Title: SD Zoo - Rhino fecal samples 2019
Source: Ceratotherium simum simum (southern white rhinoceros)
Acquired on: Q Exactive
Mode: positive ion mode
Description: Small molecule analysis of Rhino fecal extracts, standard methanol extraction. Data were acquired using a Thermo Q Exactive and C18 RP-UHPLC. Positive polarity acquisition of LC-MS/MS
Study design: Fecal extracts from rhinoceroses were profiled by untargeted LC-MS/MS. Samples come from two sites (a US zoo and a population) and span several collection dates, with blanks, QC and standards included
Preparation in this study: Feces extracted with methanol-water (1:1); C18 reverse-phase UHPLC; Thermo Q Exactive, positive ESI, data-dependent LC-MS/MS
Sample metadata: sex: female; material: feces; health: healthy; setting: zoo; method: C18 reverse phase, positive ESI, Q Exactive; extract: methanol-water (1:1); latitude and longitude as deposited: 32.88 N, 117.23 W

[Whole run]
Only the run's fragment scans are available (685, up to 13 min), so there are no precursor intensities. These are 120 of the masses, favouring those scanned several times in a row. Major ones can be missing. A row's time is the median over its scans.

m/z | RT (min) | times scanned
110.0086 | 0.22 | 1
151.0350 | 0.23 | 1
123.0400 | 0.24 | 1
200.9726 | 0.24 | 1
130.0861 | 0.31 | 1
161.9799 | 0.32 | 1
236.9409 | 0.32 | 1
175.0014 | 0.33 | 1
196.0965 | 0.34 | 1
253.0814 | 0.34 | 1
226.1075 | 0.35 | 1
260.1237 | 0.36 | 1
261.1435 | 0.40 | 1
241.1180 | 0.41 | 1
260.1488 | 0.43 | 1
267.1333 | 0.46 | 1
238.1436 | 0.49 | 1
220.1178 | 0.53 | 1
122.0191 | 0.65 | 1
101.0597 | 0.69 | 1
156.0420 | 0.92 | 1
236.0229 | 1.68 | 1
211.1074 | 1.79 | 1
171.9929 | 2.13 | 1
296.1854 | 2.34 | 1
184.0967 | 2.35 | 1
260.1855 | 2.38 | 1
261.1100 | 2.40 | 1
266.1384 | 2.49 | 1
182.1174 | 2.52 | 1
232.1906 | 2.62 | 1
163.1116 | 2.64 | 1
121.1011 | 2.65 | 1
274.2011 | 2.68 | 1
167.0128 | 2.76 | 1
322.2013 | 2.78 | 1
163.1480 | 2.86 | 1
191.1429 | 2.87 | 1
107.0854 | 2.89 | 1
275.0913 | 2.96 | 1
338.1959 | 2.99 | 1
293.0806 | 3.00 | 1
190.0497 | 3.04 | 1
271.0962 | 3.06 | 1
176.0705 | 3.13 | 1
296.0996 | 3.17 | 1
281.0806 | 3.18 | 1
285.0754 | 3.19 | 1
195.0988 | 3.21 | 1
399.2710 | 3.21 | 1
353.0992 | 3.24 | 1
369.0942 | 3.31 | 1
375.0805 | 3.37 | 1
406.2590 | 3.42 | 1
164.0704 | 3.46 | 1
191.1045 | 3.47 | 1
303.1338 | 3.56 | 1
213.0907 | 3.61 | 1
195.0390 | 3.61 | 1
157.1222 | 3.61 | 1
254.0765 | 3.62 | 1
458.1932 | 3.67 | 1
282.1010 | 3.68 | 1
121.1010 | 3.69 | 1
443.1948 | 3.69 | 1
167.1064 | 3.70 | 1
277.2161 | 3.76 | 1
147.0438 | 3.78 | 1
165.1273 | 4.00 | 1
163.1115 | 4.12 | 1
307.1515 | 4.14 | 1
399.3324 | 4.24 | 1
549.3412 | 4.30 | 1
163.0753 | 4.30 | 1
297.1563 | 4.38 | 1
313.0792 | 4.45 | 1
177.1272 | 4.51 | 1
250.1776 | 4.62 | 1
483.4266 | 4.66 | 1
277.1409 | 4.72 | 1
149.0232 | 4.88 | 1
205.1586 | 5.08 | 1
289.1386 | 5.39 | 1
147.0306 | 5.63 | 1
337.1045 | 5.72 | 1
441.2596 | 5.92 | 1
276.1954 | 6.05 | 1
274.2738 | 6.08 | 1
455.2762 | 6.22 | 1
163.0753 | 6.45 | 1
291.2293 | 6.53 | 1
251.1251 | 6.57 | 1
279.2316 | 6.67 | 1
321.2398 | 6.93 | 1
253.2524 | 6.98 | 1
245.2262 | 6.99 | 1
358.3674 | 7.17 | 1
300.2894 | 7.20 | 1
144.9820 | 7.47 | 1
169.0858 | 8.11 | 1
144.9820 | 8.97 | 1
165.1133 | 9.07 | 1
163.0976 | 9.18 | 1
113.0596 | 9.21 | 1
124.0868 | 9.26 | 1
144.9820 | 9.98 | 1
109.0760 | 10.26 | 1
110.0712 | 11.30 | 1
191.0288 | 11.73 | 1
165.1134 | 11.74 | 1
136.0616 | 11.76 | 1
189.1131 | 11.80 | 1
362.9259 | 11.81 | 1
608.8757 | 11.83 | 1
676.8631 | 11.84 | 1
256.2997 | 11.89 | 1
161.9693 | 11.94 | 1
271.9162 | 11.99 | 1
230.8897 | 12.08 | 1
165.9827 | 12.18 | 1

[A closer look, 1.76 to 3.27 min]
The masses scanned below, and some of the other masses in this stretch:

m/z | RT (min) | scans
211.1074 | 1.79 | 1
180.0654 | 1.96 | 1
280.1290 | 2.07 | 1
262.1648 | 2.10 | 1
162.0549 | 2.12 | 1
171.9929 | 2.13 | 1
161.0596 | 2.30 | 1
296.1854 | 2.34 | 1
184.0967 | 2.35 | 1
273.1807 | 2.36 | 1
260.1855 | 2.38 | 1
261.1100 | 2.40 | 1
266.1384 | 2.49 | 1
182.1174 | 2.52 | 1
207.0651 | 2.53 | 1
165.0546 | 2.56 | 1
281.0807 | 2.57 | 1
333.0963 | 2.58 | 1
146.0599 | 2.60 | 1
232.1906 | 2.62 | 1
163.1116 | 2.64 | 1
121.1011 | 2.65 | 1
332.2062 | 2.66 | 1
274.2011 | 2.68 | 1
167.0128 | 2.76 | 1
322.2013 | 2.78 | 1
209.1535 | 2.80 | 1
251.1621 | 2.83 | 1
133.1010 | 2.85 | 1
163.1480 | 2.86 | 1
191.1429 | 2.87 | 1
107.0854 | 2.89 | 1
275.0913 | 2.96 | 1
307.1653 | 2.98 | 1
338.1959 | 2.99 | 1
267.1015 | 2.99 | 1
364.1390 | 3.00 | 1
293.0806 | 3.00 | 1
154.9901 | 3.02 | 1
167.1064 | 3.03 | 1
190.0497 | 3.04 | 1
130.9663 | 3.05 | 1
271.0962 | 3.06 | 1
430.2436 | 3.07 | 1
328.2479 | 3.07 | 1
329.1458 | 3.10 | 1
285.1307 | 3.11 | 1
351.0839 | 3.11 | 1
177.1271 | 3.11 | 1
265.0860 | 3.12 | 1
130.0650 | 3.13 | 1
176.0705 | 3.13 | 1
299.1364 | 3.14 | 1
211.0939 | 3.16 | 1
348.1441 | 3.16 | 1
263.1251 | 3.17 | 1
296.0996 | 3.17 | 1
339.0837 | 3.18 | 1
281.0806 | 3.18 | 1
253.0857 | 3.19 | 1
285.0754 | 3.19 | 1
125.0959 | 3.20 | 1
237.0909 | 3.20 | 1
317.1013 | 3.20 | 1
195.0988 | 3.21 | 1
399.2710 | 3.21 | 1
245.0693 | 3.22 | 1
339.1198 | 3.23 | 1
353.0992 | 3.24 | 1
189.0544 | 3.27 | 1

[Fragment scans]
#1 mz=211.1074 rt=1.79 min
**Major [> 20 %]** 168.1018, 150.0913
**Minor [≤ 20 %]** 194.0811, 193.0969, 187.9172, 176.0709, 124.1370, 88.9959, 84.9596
C10H15N2O3+; most likely C10H14N2O3 as [M+H]+. No structure assigned.
Chance of each structure for C10H14N2O3 [M+H]+:
NC(=O)c1ccn(CCCCC(=O)O)c1 (in silico) (0.10)
not listed (0.90)
Assigned peaks:
150.0913: C9H12NO+ (CH3NO2 lost)
168.1018: C9H14NO2+ (HNCO lost)
176.0709: C10H10NO2+ (H2O + NH3 lost)
193.0969: C10H13N2O2+ (H2O lost)
194.0811: C10H12NO3+ (NH3 lost)

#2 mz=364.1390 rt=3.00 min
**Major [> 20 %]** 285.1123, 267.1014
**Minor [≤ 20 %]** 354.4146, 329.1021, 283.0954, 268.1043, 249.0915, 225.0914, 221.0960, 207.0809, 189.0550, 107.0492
C18H22NO7+; most likely C18H18O7 as [M+NH4]+. No structure assigned. This scan alone may not settle the call.
Chance of each structure for C18H18O7 [M+NH4]+:
Inumakilactone B, C=CC1OC(=O)C=C2C3(C)C4OC4C(O)C4(C)C(=O)OC(C43)C3OC213 (0.10)
Icacenone, O=C1CC2C(CC3OC(=O)C4C3C23COC4(O)C(O)C3)c2occc21 (0.03)
O=C(O)CCCC1=C(CCCC(=O)O)C(=O)c2c(O)cccc2C1=O (0.03)
not listed (0.84)
Assigned peaks:
107.0492: C7H7O+
207.0809: C15H11O+
221.0960: C16H13O+
225.0914: C15H13O2+
249.0915: C17H13O2+
267.1014: C17H15O3+
285.1123: C17H17O4+ (CH5NO3 lost)

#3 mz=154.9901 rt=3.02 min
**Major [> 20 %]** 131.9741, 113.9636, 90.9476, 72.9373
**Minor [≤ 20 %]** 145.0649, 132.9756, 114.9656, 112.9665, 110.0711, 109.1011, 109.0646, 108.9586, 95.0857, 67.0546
Reads as inorganic or metal-containing ion.

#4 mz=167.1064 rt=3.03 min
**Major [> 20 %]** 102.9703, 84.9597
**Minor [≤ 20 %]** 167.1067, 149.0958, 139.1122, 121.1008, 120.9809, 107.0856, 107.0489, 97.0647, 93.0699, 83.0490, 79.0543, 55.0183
Composition C10H15O2+; not identified further. Some main peaks are unassigned, so the spectrum may be mixed.

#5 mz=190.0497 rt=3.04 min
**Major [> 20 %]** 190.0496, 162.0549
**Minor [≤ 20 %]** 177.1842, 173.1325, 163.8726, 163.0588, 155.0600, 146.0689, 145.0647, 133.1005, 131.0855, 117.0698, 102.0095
Tentatively Kynurenic acid, O=C(O)c1cc(=O)c2ccccc2[nH]1 (C10H7NO3, [M+H]+).
Chance of each structure for C10H7NO3 [M+H]+:
Kynurenic acid, O=C(O)c1cc(=O)c2ccccc2[nH]1 (0.52)
8-hydroxy-2-quinolinecarboxylic acid, O=C(O)c1ccc2cccc(O)c2n1 (0.07)
not listed (0.41)
Assigned peaks:
162.0549: C9H8NO2+ (CO lost)
190.0496: C10H8NO3+ (precursor)

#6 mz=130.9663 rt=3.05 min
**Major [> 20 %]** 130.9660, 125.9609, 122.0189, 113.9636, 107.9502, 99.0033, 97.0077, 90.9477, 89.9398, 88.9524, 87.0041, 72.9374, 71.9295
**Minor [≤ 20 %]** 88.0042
Likely iron adduct ion: FeC2H5NO2+.

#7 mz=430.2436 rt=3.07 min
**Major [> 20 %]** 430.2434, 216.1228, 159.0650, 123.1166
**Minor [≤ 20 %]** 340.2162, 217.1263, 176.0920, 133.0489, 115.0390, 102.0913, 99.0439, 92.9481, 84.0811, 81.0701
Likely COC(=O)CCC(=O)OCCN1C(C)(C)CC(OC(=O)CCC(=O)OC)CC1(C)C (C21H35NO8, [M+H]+). Class: Carboxylic acids and derivatives.
Chance of each structure for C21H35NO8 [M+H]+:
COC(=O)CCC(=O)OCCN1C(C)(C)CC(OC(=O)CCC(=O)OC)CC1(C)C (0.77)
not listed (0.23)
Assigned peaks:
81.0701: C6H9+
84.0811: C5H10N+ tetrahydropyridinium (piperidine type)
99.0439: C5H7O2+
102.0913: C5H12NO+
115.0390: C5H7O3+ from *C(=O)CCC(=O)OC
123.1166: C9H15+
159.0650: C7H11O4+ from *CCOC(=O)CCC(=O)OC
176.0920: C7H14NO4+
216.1228: C10H18NO4+
430.2434: C21H36NO8+ (precursor)

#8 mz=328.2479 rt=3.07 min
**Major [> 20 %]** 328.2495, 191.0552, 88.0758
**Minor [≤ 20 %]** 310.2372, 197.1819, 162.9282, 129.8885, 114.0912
Best ion formula, uncertain: C18H34NO4+.
Assigned peaks:
88.0758: C4H10NO+
114.0912: C6H12NO+
310.2372: C18H32NO3+ (H2O lost)
328.2495: C18H34NO4+ (precursor)

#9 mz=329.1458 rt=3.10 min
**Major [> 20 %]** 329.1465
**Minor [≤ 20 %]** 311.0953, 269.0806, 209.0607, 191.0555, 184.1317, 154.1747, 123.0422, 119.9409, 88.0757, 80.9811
Best ion formula, uncertain: C16H22N2NaO4+. This scan alone may not settle the call.

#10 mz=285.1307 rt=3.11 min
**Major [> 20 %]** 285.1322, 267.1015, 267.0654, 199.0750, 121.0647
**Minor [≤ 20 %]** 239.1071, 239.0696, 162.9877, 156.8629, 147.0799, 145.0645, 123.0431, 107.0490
Likely calcium adduct ion: CaC12H25N2OS+.

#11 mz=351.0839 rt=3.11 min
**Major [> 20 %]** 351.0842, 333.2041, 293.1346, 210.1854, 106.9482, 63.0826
Best ion formula, uncertain: C18H16NaO6+.

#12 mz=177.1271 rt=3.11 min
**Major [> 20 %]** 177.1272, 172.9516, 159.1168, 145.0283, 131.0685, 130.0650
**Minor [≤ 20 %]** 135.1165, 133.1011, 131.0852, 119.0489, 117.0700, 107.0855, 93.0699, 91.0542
Composition C12H17O+; not identified further.

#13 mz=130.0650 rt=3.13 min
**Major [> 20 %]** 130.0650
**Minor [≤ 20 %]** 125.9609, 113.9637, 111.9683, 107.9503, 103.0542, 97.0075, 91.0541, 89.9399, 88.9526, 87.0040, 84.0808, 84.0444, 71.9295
Best ion formula, uncertain: C9H8N+.

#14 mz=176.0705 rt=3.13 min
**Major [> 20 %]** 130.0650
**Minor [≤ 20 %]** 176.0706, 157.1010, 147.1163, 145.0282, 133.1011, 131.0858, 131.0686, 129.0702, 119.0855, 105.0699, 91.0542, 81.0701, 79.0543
Likely Indole-3-acetic acid, O=C(O)Cc1c[nH]c2ccccc12 (C10H9NO2, [M+H]+).
Chance of each structure for C10H9NO2 [M+H]+:
Indole-3-acetic acid, O=C(O)Cc1c[nH]c2ccccc12 (0.75)
not listed (0.25)
Assigned peaks:
130.0650: C9H8N+ indolylmethyl (quinolinium)
176.0706: C10H10NO2+ (precursor)

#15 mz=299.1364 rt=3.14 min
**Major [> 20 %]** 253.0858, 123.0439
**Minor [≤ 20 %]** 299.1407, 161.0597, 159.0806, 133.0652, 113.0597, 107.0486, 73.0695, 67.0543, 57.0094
Fragments with one fitting formula: 123.0439 C7H7O2+, 113.0597 C6H9O2+, 107.0486 C7H7O+, 67.0543 C5H7+. No confident formula. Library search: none.

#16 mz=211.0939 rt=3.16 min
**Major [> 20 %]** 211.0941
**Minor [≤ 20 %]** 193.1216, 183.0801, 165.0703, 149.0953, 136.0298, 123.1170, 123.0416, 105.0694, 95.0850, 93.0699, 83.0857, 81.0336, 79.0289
Best ion formula, uncertain: C9H16NaO4+. This scan alone may not settle the call.

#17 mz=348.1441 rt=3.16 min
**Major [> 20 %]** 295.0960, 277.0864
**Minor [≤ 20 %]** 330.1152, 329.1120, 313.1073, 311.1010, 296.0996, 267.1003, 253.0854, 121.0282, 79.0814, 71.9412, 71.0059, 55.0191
C18H22NO6+; most likely C18H18O6 as [M+NH4]+. No structure assigned.
Chance of each structure for C18H18O6 [M+NH4]+:
O=C(O)CCc1ccc(O)c(-c2cc(CCC(=O)O)ccc2O)c1 (0.12)
not listed (0.88)
Assigned peaks:
121.0282: C7H5O2+
253.0854: C16H13O3+
277.0864: C18H13O3+
295.0960: C18H15O4+ (2 H2O + NH3 lost)
313.1073: C18H17O5+ (H2O + NH3 lost)

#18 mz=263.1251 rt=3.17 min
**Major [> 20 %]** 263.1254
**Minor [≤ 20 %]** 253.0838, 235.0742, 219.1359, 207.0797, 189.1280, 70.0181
Best ion formula, uncertain: C13H20NaO4+. This scan alone may not settle the call.

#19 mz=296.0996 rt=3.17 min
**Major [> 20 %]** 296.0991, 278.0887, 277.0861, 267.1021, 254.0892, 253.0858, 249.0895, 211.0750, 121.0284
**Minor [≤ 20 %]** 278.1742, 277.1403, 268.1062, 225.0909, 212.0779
Best ion formula, uncertain: C18H15O4+. The selected precursor is its M+1 isotope peak.

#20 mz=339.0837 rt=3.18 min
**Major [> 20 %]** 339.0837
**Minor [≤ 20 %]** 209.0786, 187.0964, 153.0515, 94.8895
Best ion formula, uncertain: C17H16NaO6+. This scan alone may not settle the call.

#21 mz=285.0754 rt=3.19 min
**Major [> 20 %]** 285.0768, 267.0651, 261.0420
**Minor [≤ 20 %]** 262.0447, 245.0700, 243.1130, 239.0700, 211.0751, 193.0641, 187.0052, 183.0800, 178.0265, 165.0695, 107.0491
Composition C16H13O5+; not identified further. This scan alone may not settle the call.

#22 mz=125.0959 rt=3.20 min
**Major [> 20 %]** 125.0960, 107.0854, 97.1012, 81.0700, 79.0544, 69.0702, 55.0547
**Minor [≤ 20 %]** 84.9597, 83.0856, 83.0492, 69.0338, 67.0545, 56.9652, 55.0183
C8H13O+; most likely C8H12O as [M+H]+. No structure assigned.
Assigned peaks:
55.0183: C3H3O+ (C5H10 lost)
55.0547: C4H7+ (C4H6O lost)
67.0545: C5H7+ (C3H6O lost)
69.0338: C4H5O+ (C4H8 lost)
69.0702: C5H9+ (C3H4O lost)
79.0544: C6H7+ (C2H6O lost)
81.0700: C6H9+ (C2H4O lost)
83.0492: C5H7O+ (C3H6 lost)
83.0856: C6H11+ (C2H2O lost)
97.1012: C7H13+ (CO lost)
107.0854: C8H11+ (H2O lost)
125.0960: C8H13O+ (precursor)

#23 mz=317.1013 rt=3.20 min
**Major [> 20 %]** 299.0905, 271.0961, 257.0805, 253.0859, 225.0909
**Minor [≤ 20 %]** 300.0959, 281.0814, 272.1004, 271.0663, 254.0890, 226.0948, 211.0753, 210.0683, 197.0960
C17H17O6+; most likely C17H16O6 as [M+H]+. No structure assigned.
Chance of each structure for C17H16O6 [M+H]+:
O=C(O)Cc1cc(Cc2ccc(O)c(CC(=O)O)c2)ccc1O (0.10)
CC1(C)OC(CC(=O)O)CC2=C1C(=O)c1c(O)cccc1C2=O (0.06)
not listed (0.84)
Assigned peaks:
197.0960: C14H13O+
211.0753: C14H11O2+
225.0909: C15H13O2+ (C2H4O4 lost)
253.0859: C16H13O3+ (CH2O2 + H2O lost)
257.0805: C15H13O4+ (C2H4O2 lost)
271.0961: C16H15O4+ (CH2O2 lost)
281.0814: C17H13O4+ (2 H2O lost)
299.0905: C17H15O5+ (H2O lost)

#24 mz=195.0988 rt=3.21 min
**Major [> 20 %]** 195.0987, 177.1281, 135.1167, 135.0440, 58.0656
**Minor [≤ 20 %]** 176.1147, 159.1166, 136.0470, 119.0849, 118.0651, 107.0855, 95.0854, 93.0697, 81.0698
Best ion formula, uncertain: C9H16NaO3+. The call may need more than this one scan.

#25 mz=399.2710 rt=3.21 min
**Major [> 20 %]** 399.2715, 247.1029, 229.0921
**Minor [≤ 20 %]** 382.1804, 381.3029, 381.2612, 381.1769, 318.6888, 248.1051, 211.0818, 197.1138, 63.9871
Best ion formula, uncertain: C20H40NaO6+.

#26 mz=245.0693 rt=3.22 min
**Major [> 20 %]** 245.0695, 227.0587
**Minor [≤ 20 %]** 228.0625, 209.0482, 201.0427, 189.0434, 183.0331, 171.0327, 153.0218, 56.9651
Reads as metal adduct ion.

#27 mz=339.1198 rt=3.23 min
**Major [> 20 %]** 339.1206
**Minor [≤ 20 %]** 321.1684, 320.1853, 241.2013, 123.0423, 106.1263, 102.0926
Best ion formula, uncertain: C18H20NaO5+. This scan alone may not settle the call.

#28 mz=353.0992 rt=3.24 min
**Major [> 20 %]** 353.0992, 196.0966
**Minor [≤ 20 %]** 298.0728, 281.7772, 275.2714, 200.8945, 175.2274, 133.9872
Comes out with scan 17, and together they fit one molecule, C18H18O6, as [M+NH4]+ there and [M+Na]+ here. The ion is then C18H18NaO6+.

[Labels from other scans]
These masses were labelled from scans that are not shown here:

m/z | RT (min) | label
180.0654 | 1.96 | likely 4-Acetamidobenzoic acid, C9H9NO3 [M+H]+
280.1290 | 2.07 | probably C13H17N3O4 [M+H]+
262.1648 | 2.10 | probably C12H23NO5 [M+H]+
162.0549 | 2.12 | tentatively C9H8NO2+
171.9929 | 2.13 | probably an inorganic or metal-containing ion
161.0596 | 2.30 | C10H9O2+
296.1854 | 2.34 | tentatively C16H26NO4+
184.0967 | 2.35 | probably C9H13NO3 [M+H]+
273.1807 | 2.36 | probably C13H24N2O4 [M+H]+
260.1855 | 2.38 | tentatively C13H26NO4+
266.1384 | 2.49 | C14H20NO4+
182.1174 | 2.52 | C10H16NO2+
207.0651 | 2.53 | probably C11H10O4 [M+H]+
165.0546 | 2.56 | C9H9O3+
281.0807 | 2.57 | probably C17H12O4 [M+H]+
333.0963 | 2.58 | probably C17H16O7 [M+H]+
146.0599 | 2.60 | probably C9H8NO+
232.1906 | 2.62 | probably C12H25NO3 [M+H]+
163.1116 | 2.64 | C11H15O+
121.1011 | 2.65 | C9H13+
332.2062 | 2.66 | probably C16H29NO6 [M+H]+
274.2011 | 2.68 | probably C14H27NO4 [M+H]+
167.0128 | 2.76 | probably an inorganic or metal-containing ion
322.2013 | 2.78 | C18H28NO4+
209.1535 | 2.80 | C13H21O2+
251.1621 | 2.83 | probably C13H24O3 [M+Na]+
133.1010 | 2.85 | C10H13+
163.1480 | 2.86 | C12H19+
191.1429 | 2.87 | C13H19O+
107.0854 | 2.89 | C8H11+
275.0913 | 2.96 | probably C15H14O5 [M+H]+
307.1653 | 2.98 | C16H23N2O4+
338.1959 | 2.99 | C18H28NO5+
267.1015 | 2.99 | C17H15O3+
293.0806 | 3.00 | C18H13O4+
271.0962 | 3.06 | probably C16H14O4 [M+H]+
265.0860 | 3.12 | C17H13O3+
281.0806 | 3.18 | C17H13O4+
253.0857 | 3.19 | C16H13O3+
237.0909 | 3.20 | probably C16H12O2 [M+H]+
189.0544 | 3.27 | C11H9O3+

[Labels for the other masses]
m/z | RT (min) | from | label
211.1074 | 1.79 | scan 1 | probably C10H14N2O3 [M+H]+
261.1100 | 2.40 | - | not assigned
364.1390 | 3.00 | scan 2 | probably C18H18O7 [M+NH4]+
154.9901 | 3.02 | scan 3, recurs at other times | probably an inorganic or metal-containing ion (perhaps background, or a peak's tail)
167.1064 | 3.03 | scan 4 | probably C10H15O2+ (the spectrum may be mixed)
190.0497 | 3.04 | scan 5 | tentatively Kynurenic acid, C10H7NO3 [M+H]+
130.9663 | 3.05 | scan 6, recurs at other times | probably an iron adduct ion (perhaps background, or a peak's tail)
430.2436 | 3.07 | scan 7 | likely COC(=O)CCC(=O)OCCN1C(C)(C)CC(OC(=O)CCC(=O)OC)CC1(C)C, C21H35NO8 [M+H]+, usually a lab contaminant
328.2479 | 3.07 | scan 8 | tentatively C18H34NO4+
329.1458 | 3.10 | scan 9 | tentatively C16H22N2NaO4+
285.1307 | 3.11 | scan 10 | probably a calcium adduct ion
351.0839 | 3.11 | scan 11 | tentatively C18H16NaO6+
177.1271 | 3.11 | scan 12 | probably C12H17O+
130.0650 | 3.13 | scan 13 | tentatively C9H8N+
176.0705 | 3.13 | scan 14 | likely Indole-3-acetic acid, C10H9NO2 [M+H]+
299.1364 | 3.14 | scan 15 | not assigned
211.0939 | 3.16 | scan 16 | tentatively C9H16NaO4+
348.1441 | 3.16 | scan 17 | probably C18H18O6 [M+NH4]+
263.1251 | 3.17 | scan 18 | tentatively C13H20NaO4+
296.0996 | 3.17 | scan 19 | perhaps an isotope peak of C18H15O4+
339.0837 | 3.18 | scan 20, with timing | probably [M+Na]+ of the molecule that gives 317.1013 (C17H16O6)
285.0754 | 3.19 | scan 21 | probably C16H13O5+
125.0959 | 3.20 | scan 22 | probably C8H12O [M+H]+
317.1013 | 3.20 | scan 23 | probably C17H16O6 [M+H]+
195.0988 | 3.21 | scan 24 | tentatively C9H16NaO3+
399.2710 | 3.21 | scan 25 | tentatively C20H40NaO6+
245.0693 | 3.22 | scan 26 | probably a metal adduct ion
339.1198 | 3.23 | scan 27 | tentatively C18H20NaO5+
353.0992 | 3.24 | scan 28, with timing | probably [M+Na]+ of the molecule that gives 348.1441 (C18H18O6)

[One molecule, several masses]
- At 3.16 min, 2 masses probably come from one molecule, C18H18O6: 348.1441 [M+NH4]+ and 353.0992 [M+Na]+.
- At 3.20 min, 2 masses probably come from one molecule, C17H16O6: 317.1013 [M+H]+ and 339.0837 [M+Na]+.